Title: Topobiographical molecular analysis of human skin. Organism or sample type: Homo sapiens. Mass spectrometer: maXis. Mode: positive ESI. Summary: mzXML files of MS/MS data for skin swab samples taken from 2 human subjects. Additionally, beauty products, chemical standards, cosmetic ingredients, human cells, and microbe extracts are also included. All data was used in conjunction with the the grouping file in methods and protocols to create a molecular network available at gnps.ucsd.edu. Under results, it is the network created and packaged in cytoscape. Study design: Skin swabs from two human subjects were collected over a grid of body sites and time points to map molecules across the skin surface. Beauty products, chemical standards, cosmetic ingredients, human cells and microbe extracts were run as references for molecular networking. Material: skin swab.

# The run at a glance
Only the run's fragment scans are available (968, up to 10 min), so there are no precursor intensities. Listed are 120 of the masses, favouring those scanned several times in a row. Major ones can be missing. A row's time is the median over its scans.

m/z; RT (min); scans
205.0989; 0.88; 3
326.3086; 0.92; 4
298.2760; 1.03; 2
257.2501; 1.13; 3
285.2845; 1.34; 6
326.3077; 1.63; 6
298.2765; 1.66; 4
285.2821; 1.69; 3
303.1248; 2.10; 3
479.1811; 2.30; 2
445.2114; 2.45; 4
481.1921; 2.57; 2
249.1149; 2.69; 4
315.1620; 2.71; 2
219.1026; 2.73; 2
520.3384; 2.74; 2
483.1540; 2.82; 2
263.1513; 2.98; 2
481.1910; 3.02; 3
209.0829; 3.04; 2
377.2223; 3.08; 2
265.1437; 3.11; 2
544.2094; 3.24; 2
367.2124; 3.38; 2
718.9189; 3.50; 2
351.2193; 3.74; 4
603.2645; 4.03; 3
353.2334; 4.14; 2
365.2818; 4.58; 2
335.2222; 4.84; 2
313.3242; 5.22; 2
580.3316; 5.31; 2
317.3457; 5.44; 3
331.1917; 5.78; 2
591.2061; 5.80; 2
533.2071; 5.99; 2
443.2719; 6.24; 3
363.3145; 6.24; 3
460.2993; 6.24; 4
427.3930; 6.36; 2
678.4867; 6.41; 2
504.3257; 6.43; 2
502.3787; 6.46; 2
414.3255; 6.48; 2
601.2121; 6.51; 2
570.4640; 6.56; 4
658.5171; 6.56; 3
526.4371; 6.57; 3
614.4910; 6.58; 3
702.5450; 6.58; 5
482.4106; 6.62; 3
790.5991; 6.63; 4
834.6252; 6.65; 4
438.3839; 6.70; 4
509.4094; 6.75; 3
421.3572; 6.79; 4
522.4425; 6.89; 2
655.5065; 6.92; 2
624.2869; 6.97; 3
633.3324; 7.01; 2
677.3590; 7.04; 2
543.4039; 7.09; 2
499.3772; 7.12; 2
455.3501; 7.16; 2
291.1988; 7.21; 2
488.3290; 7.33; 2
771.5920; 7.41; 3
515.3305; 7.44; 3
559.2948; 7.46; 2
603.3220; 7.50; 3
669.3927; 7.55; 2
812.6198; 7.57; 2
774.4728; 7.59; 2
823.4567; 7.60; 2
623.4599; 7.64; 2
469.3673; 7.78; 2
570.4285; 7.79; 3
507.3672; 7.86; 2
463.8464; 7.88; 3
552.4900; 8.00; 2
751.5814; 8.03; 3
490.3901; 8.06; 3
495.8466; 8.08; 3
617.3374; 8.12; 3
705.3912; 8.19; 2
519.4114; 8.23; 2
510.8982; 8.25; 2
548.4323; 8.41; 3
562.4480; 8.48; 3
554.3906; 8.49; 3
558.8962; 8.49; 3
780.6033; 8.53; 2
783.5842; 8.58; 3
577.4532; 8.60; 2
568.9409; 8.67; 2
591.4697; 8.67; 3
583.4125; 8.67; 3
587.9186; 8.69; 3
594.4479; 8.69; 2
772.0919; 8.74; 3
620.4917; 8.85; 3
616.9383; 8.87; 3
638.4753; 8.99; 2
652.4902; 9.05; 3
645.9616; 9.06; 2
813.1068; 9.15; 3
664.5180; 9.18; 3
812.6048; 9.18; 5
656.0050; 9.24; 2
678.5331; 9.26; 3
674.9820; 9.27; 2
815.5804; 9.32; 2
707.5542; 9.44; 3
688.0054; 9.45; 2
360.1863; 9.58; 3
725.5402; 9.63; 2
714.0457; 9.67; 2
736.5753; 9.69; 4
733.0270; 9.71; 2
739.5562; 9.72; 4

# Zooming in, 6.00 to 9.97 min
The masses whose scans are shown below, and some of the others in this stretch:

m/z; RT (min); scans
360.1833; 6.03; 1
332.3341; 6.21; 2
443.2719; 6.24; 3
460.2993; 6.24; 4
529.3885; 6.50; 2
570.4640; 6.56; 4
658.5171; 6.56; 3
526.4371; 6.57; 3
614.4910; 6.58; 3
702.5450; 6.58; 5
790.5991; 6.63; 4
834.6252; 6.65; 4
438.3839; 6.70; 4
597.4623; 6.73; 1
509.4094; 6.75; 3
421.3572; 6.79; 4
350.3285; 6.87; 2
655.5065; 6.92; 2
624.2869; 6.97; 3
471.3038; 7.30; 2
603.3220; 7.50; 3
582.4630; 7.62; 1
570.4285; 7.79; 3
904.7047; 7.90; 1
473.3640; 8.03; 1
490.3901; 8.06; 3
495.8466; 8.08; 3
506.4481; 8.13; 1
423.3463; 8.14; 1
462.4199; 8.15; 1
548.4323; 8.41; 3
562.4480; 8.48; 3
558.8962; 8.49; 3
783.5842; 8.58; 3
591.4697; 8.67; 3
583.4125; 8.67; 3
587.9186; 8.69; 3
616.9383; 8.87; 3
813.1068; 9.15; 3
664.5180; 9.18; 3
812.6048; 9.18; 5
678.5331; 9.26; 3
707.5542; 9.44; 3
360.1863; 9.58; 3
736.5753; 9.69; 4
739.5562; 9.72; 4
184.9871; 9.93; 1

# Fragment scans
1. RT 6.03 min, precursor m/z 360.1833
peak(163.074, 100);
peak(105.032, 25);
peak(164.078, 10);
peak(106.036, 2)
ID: [M+NH4]+ of C20H22O5; probably Di(propylene glycol) dibenzoate, CC(COCC(C)OC(=O)c1ccccc1)OC(=O)c1ccccc1 or a near isomer. Likely class: Benzene and substituted derivatives.
Annotated peaks:
  105.032 = C7H5O+
  163.074 = C10H11O2+
Chance of each structure for C20H22O5 [M+NH4]+:
  31% Di(propylene glycol) dibenzoate, CC(COCC(C)OC(=O)c1ccccc1)OC(=O)c1ccccc1
  14% 2-(2-benzoyloxypropoxy)propyl benzoate, CC(COC(=O)c1ccccc1)OCC(C)OC(=O)c1ccccc1
  6% 2-(1-benzoyloxypropan-2-yloxy)propyl benzoate, CC(COC(=O)c1ccccc1)OC(C)COC(=O)c1ccccc1
  4% 3-(3-benzoyloxypropoxy)propyl benzoate, O=C(OCCCOCCCOC(=O)c1ccccc1)c1ccccc1
  45% not listed

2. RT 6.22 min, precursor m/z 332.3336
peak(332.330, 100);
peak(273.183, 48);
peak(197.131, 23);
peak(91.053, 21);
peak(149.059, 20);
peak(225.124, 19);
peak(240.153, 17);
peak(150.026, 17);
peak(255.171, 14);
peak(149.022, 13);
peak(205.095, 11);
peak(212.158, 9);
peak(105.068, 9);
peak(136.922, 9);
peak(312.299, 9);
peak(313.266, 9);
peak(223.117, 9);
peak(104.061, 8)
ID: Ion formula probably C23H42N+. This scan alone may not settle the call. Some main peaks are unassigned, so the spectrum may be mixed.

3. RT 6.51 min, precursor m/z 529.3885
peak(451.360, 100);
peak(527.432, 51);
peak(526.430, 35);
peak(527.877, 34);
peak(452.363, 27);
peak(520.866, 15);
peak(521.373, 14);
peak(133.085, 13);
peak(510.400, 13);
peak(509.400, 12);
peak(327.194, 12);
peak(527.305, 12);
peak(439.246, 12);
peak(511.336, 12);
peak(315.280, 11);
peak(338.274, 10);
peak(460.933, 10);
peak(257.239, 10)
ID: Ion formula probably C33H53O5+.

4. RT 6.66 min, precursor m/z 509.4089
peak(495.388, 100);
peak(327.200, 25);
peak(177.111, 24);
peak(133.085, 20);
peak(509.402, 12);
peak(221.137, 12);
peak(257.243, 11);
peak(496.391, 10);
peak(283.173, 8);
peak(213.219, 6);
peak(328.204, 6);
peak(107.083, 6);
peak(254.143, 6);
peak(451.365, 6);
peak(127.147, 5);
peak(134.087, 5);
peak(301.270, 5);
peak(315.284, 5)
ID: Ion formula probably C27H57O8+. This scan alone may not settle the call.
Annotated peaks:
  127.147 = C9H19+
  213.219 = C14H29O+
  257.243 = C16H33O2+
  283.173 = C12H27O7+
  301.270 = C18H37O3+
  327.200 = C14H31O8+
  451.365 = C24H51O7+
  495.388 = C26H55O8+
  509.402 = C27H57O8+ precursor
Chance of each structure for C27H56O8 [M+H]+:
  15% CCCCCCCCCCCCCOCCOCCOCCOCCOCCOCCOCCO
  6% CC(C)CCCCCCCCCCOCCOCCOCCOCCOCCOCCOCCO
  79% not listed

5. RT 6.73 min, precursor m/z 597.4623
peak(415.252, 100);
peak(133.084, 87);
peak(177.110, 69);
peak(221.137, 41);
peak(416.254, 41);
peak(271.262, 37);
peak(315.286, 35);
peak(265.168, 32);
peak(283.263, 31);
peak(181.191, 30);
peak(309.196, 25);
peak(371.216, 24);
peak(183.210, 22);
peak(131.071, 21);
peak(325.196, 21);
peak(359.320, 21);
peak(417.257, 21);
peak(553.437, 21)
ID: Ion formula probably C31H65O10+. This scan alone may not settle the call.
Annotated peaks:
  131.071 = C6H11O3+
  133.084 = C6H13O3+
  177.110 = C8H17O4+
  183.210 = C13H27+
  221.137 = C10H21O5+
  271.262 = C17H35O2+
  283.263 = C18H35O2+
  315.286 = C19H39O3+
  415.252 = C18H39O10+
Chance of each structure for C31H64O10 [M+H]+:
  8% CCCCCCCCCCCCCOCCOCCOCCOCCOCCOCCOCCOCCOCCO
  3% COCCCCCCC(OC)C(CCCCCCCCOCCOCCOCCOCCOCCOCCO)OC
  89% not listed

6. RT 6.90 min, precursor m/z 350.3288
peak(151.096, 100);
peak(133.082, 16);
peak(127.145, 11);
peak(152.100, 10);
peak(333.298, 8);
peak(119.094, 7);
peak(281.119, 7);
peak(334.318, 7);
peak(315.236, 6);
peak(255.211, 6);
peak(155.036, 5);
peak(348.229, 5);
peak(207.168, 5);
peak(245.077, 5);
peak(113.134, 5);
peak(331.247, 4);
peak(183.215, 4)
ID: C19H44NO4+; most likely C19H40O4 as [M+NH4]+. No structure assigned. This scan alone may not settle the call.
Annotated peaks:
  151.096 = C6H15O4+
  333.298 = C19H41O4+

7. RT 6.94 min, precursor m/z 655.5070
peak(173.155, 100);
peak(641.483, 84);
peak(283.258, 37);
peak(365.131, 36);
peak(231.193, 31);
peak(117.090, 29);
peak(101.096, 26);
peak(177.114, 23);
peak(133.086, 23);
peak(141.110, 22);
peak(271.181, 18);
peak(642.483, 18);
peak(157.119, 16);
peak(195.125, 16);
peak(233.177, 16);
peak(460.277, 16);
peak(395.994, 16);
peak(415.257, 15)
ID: Ion formula probably C36H72NaO8+. This scan alone may not settle the call. Some main peaks are unassigned, so the spectrum may be mixed.

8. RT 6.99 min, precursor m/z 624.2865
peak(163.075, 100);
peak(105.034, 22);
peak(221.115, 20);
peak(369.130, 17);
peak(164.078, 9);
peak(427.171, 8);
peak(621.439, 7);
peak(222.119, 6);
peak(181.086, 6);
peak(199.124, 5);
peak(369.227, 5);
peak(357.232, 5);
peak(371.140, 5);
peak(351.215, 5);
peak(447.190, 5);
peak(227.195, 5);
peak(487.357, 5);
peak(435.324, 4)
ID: Ion formula probably C27H46NO15+.
Annotated peaks:
  105.034 = C7H5O+
  163.075 = C10H11O2+
  181.086 = C10H13O3+
  221.115 = C13H17O3+
  351.215 = C20H31O5+
  369.227 = C20H33O6+
Chance of each structure for C27H42O15 [M+NH4]+:
  14% CC(C)CC(=O)OC1OC=C(COC2OC(CO)C(OC3OC(CO)C(O)C(O)C3O)C(O)C2O)C2CC=C(CO)C12
  86% not listed

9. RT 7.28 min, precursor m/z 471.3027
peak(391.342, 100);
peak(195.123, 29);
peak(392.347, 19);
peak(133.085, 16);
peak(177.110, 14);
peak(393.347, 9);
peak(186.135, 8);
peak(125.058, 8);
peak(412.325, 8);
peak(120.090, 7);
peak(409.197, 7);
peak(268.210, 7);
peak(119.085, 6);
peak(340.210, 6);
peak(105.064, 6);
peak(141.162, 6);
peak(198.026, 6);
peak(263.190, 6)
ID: Tentatively CCCCCCCCCCCCCCOCCOCCOCCOCCOS(=O)(=O)O or a related isomer (C22H46O8S, [M+H]+). This scan alone may not settle the call.
Annotated peaks:
  119.085 = C9H11+
  125.058 = C7H9O2+
  133.085 = C6H13O3+
  141.162 = C10H21+
  177.110 = C8H17O4+
  195.123 = C8H19O5+
  391.342 = C22H47O5+

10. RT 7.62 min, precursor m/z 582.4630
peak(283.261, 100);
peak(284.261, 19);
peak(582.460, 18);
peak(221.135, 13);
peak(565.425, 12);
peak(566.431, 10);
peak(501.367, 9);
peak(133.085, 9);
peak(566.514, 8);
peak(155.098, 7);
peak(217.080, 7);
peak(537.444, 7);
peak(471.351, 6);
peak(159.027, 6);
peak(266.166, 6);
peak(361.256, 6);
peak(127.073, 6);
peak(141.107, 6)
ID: Tentatively CCCCCCCCCCCCCCCC(=O)OCCOCCOCCOCCOCCOCCOCCO or a related isomer (C30H60O9, [M+NH4]+). This scan alone may not settle the call.
Annotated peaks:
  127.073 = C7H11O2+
  133.085 = C6H13O3+
  159.027 = C6H7O5+
  221.135 = C10H21O5+
  283.261 = C18H35O2+
  565.425 = C30H61O9+
  582.460 = C30H64NO9+ precursor

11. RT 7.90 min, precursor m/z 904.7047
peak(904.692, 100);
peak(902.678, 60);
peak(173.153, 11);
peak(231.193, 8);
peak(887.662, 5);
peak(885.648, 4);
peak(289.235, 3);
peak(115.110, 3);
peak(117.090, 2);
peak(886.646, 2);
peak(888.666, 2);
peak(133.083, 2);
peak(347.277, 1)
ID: Ion formula probably C46H98NO15+.

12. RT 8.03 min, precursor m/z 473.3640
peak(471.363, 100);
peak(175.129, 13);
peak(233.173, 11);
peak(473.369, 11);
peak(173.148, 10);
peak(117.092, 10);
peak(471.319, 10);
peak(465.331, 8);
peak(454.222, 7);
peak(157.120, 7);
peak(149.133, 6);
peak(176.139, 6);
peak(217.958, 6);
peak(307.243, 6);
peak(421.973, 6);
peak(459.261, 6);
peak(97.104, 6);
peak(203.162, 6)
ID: Ion formula probably C30H49O4+. This scan alone may not settle the call. Some main peaks are unassigned, so the spectrum may be mixed.

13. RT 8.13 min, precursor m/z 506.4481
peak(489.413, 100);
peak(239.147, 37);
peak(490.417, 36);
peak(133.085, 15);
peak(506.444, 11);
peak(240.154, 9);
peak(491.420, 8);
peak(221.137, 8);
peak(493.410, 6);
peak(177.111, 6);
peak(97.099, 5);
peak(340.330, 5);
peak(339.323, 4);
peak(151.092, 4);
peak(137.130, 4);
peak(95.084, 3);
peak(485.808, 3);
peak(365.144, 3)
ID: Tentatively CCCCCCCCC=CCCCCCCCCOCCOCCOCCOCCOCCO or a related isomer (C28H56O6, [M+NH4]+).
Annotated peaks:
  97.099 = C7H13+
  239.147 = C10H23O6+
  489.413 = C28H57O6+
  506.444 = C28H60NO6+ precursor

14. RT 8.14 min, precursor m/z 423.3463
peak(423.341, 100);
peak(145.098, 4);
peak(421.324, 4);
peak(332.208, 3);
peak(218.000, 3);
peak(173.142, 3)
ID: Ion formula probably C24H48NaO4+. Another ion of the same compound would help confirm this.

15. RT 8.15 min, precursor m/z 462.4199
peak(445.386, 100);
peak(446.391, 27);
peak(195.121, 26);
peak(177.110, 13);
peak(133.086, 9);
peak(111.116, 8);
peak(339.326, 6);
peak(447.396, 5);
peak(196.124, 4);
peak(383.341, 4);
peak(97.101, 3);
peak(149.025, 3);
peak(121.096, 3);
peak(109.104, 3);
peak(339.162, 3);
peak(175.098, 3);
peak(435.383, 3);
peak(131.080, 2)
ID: Tentatively 2-[2-[2-(2-octadec-9-enoxyethoxy)ethoxy]ethoxy]ethanol, CCCCCCCCC=CCCCCCCCCOCCOCCOCCOCCO or a related isomer (C26H52O5, [M+NH4]+). Likely class: Organooxygen compounds.
Annotated peaks:
  111.116 = C8H15+
  195.121 = C8H19O5+
  445.386 = C26H53O5+

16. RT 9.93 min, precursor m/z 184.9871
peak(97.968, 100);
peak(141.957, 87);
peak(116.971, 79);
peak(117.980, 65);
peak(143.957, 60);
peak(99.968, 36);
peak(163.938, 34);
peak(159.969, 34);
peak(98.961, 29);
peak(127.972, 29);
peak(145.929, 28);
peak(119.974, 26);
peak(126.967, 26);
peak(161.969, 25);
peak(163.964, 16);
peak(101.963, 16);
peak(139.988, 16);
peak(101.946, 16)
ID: Reads as inorganic or metal-containing ion. This scan alone may not settle the call.

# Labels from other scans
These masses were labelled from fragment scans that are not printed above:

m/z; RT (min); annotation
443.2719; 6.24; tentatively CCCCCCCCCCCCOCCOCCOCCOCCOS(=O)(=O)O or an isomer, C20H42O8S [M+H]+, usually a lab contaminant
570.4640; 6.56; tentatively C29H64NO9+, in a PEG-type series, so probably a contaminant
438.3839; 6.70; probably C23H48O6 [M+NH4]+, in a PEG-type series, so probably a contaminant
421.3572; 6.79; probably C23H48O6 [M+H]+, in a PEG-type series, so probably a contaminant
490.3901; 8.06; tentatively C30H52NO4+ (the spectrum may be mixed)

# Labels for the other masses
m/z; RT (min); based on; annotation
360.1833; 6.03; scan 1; likely Di(propylene glycol) dibenzoate or an isomer, C20H22O5 [M+NH4]+, usually a lab contaminant
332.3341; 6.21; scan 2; tentatively C23H42N+ (the spectrum may be mixed)
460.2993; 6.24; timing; probably [M+NH4]+ of the molecule that gives 443.2719 (tentatively CCCCCCCCCCCCOCCOCCOCCOCCOS(=O)(=O)O or an isomer), usually a lab contaminant
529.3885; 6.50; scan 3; tentatively C33H53O5+
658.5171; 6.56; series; likely a PEG-type polymer or detergent, one of a series 44.026 Da apart in neutral mass
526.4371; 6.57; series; likely a PEG-type polymer or detergent, one of a series 44.026 Da apart in neutral mass
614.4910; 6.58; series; likely a PEG-type polymer or detergent, one of a series 44.026 Da apart in neutral mass
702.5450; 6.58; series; likely a PEG-type polymer or detergent, one of a series 44.026 Da apart in neutral mass
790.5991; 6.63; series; likely a PEG-type polymer or detergent, one of a series 44.026 Da apart in neutral mass
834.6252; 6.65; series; likely a PEG-type polymer or detergent, one of a series 44.026 Da apart in neutral mass
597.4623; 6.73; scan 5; tentatively C31H65O10+, in a PEG-type series, so probably a contaminant
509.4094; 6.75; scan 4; tentatively C27H57O8+, in a PEG-type series, so probably a contaminant
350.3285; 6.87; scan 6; probably C19H40O4 [M+NH4]+, in a PEG-type series, so probably a contaminant
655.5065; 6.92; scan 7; tentatively C36H72NaO8+ (the spectrum may be mixed)
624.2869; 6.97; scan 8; tentatively C27H46NO15+
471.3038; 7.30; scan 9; tentatively CCCCCCCCCCCCCCOCCOCCOCCOCCOS(=O)(=O)O or an isomer, C22H46O8S [M+H]+, usually a lab contaminant
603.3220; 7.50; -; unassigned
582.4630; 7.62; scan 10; tentatively CCCCCCCCCCCCCCCC(=O)OCCOCCOCCOCCOCCOCCOCCO or an isomer, C30H60O9 [M+NH4]+, usually a lab contaminant
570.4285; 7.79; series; likely a PEG-type polymer or detergent, one of a series 44.026 Da apart in neutral mass
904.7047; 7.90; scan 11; tentatively C46H98NO15+
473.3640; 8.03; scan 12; tentatively C30H49O4+ (the spectrum may be mixed)
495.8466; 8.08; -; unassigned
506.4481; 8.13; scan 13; tentatively CCCCCCCCC=CCCCCCCCCOCCOCCOCCOCCOCCO or an isomer, C28H56O6 [M+NH4]+, usually a lab contaminant
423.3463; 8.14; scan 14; tentatively C24H48NaO4+
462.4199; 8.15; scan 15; tentatively 2-[2-[2-(2-octadec-9-enoxyethoxy)ethoxy]ethoxy]ethanol or an isomer, C26H52O5 [M+NH4]+, usually a lab contaminant
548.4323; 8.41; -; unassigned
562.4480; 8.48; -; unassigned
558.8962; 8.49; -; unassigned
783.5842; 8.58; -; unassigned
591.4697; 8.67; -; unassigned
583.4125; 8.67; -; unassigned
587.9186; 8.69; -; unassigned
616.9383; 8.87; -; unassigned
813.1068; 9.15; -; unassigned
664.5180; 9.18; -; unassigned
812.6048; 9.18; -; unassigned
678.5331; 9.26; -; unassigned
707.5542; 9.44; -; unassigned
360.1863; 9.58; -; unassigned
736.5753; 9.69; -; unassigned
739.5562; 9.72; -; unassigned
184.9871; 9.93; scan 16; probably an inorganic or metal-containing ion

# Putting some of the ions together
- At 6.24 min, 2 masses probably come from one molecule, tentatively CCCCCCCCCCCCOCCOCCOCCOCCOS(=O)(=O)O or an isomer (C20H42O8S), usually a lab contaminant: 443.2719 [M+H]+ and 460.2993 [M+NH4]+.